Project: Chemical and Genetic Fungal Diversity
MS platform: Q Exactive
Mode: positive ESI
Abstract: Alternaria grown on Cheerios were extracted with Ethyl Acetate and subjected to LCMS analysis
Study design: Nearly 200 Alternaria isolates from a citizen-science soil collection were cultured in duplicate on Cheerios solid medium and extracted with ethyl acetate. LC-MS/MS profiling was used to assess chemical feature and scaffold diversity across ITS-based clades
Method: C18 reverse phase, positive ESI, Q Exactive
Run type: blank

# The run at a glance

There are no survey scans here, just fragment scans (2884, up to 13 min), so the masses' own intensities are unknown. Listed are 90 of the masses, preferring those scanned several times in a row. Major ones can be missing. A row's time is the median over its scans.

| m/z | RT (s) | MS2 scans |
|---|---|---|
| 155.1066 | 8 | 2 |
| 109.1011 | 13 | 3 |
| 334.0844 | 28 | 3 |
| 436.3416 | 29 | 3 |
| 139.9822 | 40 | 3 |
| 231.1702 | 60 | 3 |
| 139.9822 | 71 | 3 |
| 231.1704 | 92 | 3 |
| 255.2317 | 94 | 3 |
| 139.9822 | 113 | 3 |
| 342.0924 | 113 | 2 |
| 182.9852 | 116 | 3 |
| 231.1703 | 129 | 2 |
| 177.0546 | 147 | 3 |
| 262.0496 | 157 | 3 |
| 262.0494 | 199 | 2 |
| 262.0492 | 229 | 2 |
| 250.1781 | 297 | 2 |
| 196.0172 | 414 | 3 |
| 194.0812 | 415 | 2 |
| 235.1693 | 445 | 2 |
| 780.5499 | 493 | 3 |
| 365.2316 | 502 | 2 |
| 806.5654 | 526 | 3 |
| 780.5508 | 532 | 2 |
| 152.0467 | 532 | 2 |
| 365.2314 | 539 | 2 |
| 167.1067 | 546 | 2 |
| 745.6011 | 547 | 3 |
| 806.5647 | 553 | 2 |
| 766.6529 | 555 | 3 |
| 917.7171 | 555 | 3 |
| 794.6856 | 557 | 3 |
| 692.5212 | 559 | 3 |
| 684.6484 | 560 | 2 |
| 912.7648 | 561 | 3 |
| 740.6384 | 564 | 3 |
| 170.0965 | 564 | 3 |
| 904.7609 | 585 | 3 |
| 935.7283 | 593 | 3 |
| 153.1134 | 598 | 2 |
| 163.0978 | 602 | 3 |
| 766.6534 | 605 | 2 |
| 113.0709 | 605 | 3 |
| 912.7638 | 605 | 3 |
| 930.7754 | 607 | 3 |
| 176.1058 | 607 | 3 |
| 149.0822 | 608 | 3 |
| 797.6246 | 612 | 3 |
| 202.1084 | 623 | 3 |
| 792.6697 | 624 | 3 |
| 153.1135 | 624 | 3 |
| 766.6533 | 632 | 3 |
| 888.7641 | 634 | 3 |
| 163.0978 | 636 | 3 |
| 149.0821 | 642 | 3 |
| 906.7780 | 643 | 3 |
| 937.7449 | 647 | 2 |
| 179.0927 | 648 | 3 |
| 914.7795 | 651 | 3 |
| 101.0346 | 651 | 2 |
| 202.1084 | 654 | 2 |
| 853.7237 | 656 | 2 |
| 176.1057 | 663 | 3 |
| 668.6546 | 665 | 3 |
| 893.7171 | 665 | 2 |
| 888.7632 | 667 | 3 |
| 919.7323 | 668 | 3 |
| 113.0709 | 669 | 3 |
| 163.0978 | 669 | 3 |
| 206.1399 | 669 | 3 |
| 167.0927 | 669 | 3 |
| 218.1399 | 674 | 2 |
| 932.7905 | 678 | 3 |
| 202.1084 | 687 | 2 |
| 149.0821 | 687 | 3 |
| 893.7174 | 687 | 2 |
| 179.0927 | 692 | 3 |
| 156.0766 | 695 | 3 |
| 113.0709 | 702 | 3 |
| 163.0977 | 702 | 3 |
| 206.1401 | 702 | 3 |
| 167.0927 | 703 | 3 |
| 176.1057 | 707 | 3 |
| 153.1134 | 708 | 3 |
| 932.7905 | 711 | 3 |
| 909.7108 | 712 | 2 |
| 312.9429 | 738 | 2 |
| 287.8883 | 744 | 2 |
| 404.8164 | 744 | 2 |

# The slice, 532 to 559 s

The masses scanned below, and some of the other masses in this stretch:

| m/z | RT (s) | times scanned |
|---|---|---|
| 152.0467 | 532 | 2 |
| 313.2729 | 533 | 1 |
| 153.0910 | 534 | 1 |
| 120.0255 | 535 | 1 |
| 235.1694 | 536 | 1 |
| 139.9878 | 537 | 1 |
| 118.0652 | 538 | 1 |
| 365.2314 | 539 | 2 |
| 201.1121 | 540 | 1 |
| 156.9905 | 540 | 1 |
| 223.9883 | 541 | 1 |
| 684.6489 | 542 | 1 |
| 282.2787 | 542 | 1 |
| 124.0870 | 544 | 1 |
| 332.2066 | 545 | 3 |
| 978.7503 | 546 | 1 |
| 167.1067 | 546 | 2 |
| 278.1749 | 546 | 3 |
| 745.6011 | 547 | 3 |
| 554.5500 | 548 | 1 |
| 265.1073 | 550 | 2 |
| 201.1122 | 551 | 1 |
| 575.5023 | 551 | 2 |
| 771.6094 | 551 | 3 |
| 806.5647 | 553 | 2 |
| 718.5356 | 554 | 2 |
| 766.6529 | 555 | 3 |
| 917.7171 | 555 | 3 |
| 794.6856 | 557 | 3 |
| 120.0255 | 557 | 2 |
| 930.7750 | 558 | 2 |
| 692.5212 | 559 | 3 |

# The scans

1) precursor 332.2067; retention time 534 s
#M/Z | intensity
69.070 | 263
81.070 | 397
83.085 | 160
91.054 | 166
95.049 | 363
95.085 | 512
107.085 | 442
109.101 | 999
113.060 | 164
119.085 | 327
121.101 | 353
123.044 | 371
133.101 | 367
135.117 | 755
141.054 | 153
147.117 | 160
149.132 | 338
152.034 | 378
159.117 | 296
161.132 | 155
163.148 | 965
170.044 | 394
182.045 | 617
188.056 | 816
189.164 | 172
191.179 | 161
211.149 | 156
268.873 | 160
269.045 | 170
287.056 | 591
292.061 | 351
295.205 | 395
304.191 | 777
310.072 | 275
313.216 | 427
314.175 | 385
Best ion formula, uncertain: C16H30NO6+. This scan alone may not settle the call.

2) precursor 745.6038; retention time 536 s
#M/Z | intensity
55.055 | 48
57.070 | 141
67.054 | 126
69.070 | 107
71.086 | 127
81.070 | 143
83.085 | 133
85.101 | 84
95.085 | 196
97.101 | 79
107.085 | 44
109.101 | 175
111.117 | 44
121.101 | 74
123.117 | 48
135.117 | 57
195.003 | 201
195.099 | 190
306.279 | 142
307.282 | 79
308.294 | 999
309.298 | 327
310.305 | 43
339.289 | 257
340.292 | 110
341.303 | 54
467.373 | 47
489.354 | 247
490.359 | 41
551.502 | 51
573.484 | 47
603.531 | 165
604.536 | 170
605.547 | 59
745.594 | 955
Low-mass fragments fit 109.101 C8H13+, 95.085 C7H11+, 83.085 C6H11+, 81.070 C6H9+, 57.070 C4H9+.

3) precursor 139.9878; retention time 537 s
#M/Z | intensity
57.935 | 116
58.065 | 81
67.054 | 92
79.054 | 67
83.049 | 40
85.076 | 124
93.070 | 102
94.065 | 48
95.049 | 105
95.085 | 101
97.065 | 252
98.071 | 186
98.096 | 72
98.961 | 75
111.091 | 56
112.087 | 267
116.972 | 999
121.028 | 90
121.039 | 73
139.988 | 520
Unknown.

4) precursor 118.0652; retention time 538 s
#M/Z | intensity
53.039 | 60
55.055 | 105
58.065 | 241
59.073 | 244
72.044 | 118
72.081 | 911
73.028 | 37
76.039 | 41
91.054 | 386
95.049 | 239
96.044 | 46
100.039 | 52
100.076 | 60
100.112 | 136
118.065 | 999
Best ion formula, uncertain: C8H8N+.

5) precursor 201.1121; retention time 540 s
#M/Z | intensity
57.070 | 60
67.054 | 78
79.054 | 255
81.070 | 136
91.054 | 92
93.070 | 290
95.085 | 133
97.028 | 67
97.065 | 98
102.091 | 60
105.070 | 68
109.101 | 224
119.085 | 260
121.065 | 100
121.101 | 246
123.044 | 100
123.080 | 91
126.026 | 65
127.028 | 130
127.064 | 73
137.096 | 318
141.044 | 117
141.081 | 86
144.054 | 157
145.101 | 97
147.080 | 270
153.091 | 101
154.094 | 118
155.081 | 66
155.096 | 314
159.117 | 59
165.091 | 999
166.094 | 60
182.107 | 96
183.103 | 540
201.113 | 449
C10H17O4+; most likely C10H16O4 as [M+H]+. No structure assigned.

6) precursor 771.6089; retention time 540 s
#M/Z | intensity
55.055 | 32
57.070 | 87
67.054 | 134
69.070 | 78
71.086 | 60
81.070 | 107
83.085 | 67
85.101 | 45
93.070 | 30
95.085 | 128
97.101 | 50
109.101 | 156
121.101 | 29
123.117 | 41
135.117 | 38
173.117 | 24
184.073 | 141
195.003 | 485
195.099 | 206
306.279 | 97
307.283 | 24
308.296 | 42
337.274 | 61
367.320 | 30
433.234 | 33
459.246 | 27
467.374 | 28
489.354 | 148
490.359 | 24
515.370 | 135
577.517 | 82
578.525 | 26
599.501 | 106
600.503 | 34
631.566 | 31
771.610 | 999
Best ion formula, uncertain: C46H84NaO7+.

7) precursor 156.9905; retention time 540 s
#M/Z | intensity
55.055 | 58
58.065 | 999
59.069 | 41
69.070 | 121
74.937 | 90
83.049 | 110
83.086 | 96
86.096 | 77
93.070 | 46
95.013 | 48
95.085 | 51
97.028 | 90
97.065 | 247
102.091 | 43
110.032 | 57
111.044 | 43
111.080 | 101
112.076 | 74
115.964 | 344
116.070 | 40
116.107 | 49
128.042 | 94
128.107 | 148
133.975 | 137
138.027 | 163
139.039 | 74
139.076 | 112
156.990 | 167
Unknown.

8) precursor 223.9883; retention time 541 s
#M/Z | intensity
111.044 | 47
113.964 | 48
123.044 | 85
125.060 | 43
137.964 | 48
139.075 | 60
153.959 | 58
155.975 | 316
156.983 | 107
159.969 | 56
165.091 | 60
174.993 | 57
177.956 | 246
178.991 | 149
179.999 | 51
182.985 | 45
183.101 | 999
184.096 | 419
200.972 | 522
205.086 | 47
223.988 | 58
Reads as inorganic or metal-containing ion. This scan alone may not settle the call.

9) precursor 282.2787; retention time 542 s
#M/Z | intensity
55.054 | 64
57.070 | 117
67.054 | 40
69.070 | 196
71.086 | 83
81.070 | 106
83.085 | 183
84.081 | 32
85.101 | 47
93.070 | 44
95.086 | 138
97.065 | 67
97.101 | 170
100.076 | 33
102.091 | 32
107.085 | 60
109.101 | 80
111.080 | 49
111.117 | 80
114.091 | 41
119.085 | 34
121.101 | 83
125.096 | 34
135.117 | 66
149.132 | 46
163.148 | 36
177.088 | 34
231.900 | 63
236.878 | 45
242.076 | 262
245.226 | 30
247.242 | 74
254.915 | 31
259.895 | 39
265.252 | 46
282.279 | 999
Composition C18H36NO+; not identified further. Likely class: Fatty Acyls.

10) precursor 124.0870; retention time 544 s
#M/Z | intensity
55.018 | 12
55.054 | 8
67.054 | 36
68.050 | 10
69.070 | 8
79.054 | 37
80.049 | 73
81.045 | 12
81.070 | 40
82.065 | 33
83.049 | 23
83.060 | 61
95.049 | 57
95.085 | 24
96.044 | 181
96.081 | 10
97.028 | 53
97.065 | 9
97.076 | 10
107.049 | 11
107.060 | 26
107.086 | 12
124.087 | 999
Composition C6H10N3+; not identified further.

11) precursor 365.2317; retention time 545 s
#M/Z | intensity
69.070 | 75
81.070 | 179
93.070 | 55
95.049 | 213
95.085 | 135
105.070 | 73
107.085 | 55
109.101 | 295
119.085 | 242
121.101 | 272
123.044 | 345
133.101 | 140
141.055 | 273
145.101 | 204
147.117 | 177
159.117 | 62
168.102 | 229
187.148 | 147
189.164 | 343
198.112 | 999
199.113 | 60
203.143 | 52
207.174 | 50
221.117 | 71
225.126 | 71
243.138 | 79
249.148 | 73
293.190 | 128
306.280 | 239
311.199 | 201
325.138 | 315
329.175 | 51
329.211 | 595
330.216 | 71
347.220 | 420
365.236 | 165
C21H33O5+; most likely C21H32O5 as [M+H]+. No structure assigned.

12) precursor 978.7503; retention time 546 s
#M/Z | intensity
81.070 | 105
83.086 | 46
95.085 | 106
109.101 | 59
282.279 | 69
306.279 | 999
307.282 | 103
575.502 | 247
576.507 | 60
C57H105NO9P+; most likely C57H104NO9P as [M+H]+. No structure assigned. This scan alone may not settle the call.

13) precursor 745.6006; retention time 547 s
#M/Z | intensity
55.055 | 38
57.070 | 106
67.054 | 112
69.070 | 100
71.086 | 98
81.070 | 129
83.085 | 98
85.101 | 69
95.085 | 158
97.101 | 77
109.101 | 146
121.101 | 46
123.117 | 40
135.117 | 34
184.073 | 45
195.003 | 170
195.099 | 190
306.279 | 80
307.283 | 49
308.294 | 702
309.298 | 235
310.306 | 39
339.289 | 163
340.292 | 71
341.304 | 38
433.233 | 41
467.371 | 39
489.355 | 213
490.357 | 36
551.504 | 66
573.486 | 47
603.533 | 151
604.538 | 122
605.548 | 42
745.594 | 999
Low-mass fragments fit 109.101 C8H13+, 95.085 C7H11+, 81.070 C6H9+, 67.054 C5H7+, 57.070 C4H9+.

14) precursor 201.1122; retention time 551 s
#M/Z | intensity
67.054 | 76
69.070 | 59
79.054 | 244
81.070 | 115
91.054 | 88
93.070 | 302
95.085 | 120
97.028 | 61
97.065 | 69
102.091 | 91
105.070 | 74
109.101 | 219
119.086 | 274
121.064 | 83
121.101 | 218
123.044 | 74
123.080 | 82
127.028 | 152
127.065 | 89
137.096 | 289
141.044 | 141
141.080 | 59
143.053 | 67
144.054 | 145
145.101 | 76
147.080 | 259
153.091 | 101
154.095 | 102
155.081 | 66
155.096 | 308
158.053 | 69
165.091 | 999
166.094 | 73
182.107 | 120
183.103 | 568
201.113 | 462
C10H17O4+; most likely C10H16O4 as [M+H]+. No structure assigned.

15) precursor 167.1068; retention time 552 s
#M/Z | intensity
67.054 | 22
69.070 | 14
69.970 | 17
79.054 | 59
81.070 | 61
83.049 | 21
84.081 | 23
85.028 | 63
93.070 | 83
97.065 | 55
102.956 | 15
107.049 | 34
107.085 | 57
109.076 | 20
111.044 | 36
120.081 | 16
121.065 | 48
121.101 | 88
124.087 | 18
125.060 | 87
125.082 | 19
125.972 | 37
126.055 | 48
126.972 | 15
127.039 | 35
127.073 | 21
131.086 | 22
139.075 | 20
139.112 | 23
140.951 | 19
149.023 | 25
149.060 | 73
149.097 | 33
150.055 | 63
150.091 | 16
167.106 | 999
Precursor loses C3H6 to 125.060, CH2O2 to 121.101, C2H6O to 121.065, C2H4O2 to 107.085. Low-mass fragments fit 125.060 C7H9O2+, 121.101 C9H13+, 93.070 C7H9+, 85.028 C4H5O2+, 81.070 C6H9+.

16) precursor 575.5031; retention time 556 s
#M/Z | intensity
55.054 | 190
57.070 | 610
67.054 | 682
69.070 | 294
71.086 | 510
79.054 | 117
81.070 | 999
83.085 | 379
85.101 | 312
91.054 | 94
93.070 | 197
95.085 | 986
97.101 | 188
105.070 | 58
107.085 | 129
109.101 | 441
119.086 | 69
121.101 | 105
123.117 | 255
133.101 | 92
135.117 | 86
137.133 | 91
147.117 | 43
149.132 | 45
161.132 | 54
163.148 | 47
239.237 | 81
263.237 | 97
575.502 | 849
Composition C37H67O4+; not identified further. Likely class: Glycerolipids.

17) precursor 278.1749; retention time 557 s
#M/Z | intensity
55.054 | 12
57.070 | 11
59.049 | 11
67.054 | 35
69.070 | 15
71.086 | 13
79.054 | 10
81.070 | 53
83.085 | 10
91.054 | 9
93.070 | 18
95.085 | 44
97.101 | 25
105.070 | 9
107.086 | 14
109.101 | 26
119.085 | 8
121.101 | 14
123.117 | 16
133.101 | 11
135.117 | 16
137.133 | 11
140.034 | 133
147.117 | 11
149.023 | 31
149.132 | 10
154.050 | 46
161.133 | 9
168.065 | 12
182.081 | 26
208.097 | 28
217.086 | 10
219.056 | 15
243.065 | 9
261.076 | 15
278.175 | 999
C16H24NO3+; most likely C16H23NO3 as [M+H]+. No structure assigned.
Chance of each structure for C16H23NO3 [M+H]+:
Cordypyridone B, C=CC1(C)CC(C)CC(C)C1c1c(O)ccn(O)c1=O (18%)
CC1CC(C)C2c3c(ccn(O)c3=O)OC(C)C2(C)C1 (8%)
Asperpyridone A, COn1ccc2c(c1=O)C1C(C)CC(C)CC1C(C)O2 (4%)
Hypocrellutin A, CC1CC(C)C2c3c(ccn(O)c3=O)OC(C)(C1)C2C (4%)
Methyl pyridoxatin, C=CC1CC(C)CC(C)C1c1c(O)ccn(OC)c1=O (3%)
other (63%)

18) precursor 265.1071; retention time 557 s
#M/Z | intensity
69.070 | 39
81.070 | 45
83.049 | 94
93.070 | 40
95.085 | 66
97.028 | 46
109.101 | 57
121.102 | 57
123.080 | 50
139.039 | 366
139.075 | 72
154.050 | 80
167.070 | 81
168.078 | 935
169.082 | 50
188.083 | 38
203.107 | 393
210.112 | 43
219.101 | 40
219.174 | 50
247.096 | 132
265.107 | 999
Composition C14H17O5+; not identified further.

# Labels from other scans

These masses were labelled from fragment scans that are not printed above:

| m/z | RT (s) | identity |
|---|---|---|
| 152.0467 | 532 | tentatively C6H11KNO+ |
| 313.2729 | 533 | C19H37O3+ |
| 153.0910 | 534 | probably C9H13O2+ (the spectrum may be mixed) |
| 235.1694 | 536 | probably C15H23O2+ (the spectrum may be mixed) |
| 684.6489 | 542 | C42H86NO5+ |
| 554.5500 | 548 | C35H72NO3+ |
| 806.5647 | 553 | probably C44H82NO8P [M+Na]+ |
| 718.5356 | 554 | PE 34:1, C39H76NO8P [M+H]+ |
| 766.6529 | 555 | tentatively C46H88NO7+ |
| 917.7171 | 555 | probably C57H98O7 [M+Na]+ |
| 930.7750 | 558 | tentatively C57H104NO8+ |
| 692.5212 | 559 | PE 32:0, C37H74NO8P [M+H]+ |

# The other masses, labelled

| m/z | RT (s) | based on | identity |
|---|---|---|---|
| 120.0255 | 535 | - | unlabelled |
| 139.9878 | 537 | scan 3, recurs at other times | unlabelled (perhaps background, or a peak's tail) |
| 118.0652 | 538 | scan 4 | tentatively C8H8N+ |
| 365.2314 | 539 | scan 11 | probably C21H32O5 [M+H]+ |
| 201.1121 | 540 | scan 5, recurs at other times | probably C10H16O4 [M+H]+ (perhaps background, or a peak's tail) |
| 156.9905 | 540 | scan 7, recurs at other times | unlabelled (perhaps background, or a peak's tail) |
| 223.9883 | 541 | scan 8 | probably an inorganic or metal-containing ion |
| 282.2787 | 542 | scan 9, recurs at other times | C18H36NO+ (perhaps background, or a peak's tail) |
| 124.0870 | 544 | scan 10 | probably C6H10N3+ |
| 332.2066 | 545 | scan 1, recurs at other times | tentatively C16H30NO6+ (perhaps background, or a peak's tail) |
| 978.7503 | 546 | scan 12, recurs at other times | probably C57H104NO9P [M+H]+ (perhaps background, or a peak's tail) |
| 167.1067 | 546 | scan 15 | unlabelled |
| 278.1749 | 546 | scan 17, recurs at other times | probably C16H23NO3 [M+H]+ (perhaps background, or a peak's tail) |
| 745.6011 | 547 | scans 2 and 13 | unlabelled |
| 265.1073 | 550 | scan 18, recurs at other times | C14H17O5+ (perhaps background, or a peak's tail) |
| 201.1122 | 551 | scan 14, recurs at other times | probably C10H16O4 [M+H]+ (perhaps background, or a peak's tail) |
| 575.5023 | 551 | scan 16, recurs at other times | C37H67O4+ (perhaps background, or a peak's tail) |
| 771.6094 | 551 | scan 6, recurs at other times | tentatively C46H84NaO7+ (perhaps background, or a peak's tail) |
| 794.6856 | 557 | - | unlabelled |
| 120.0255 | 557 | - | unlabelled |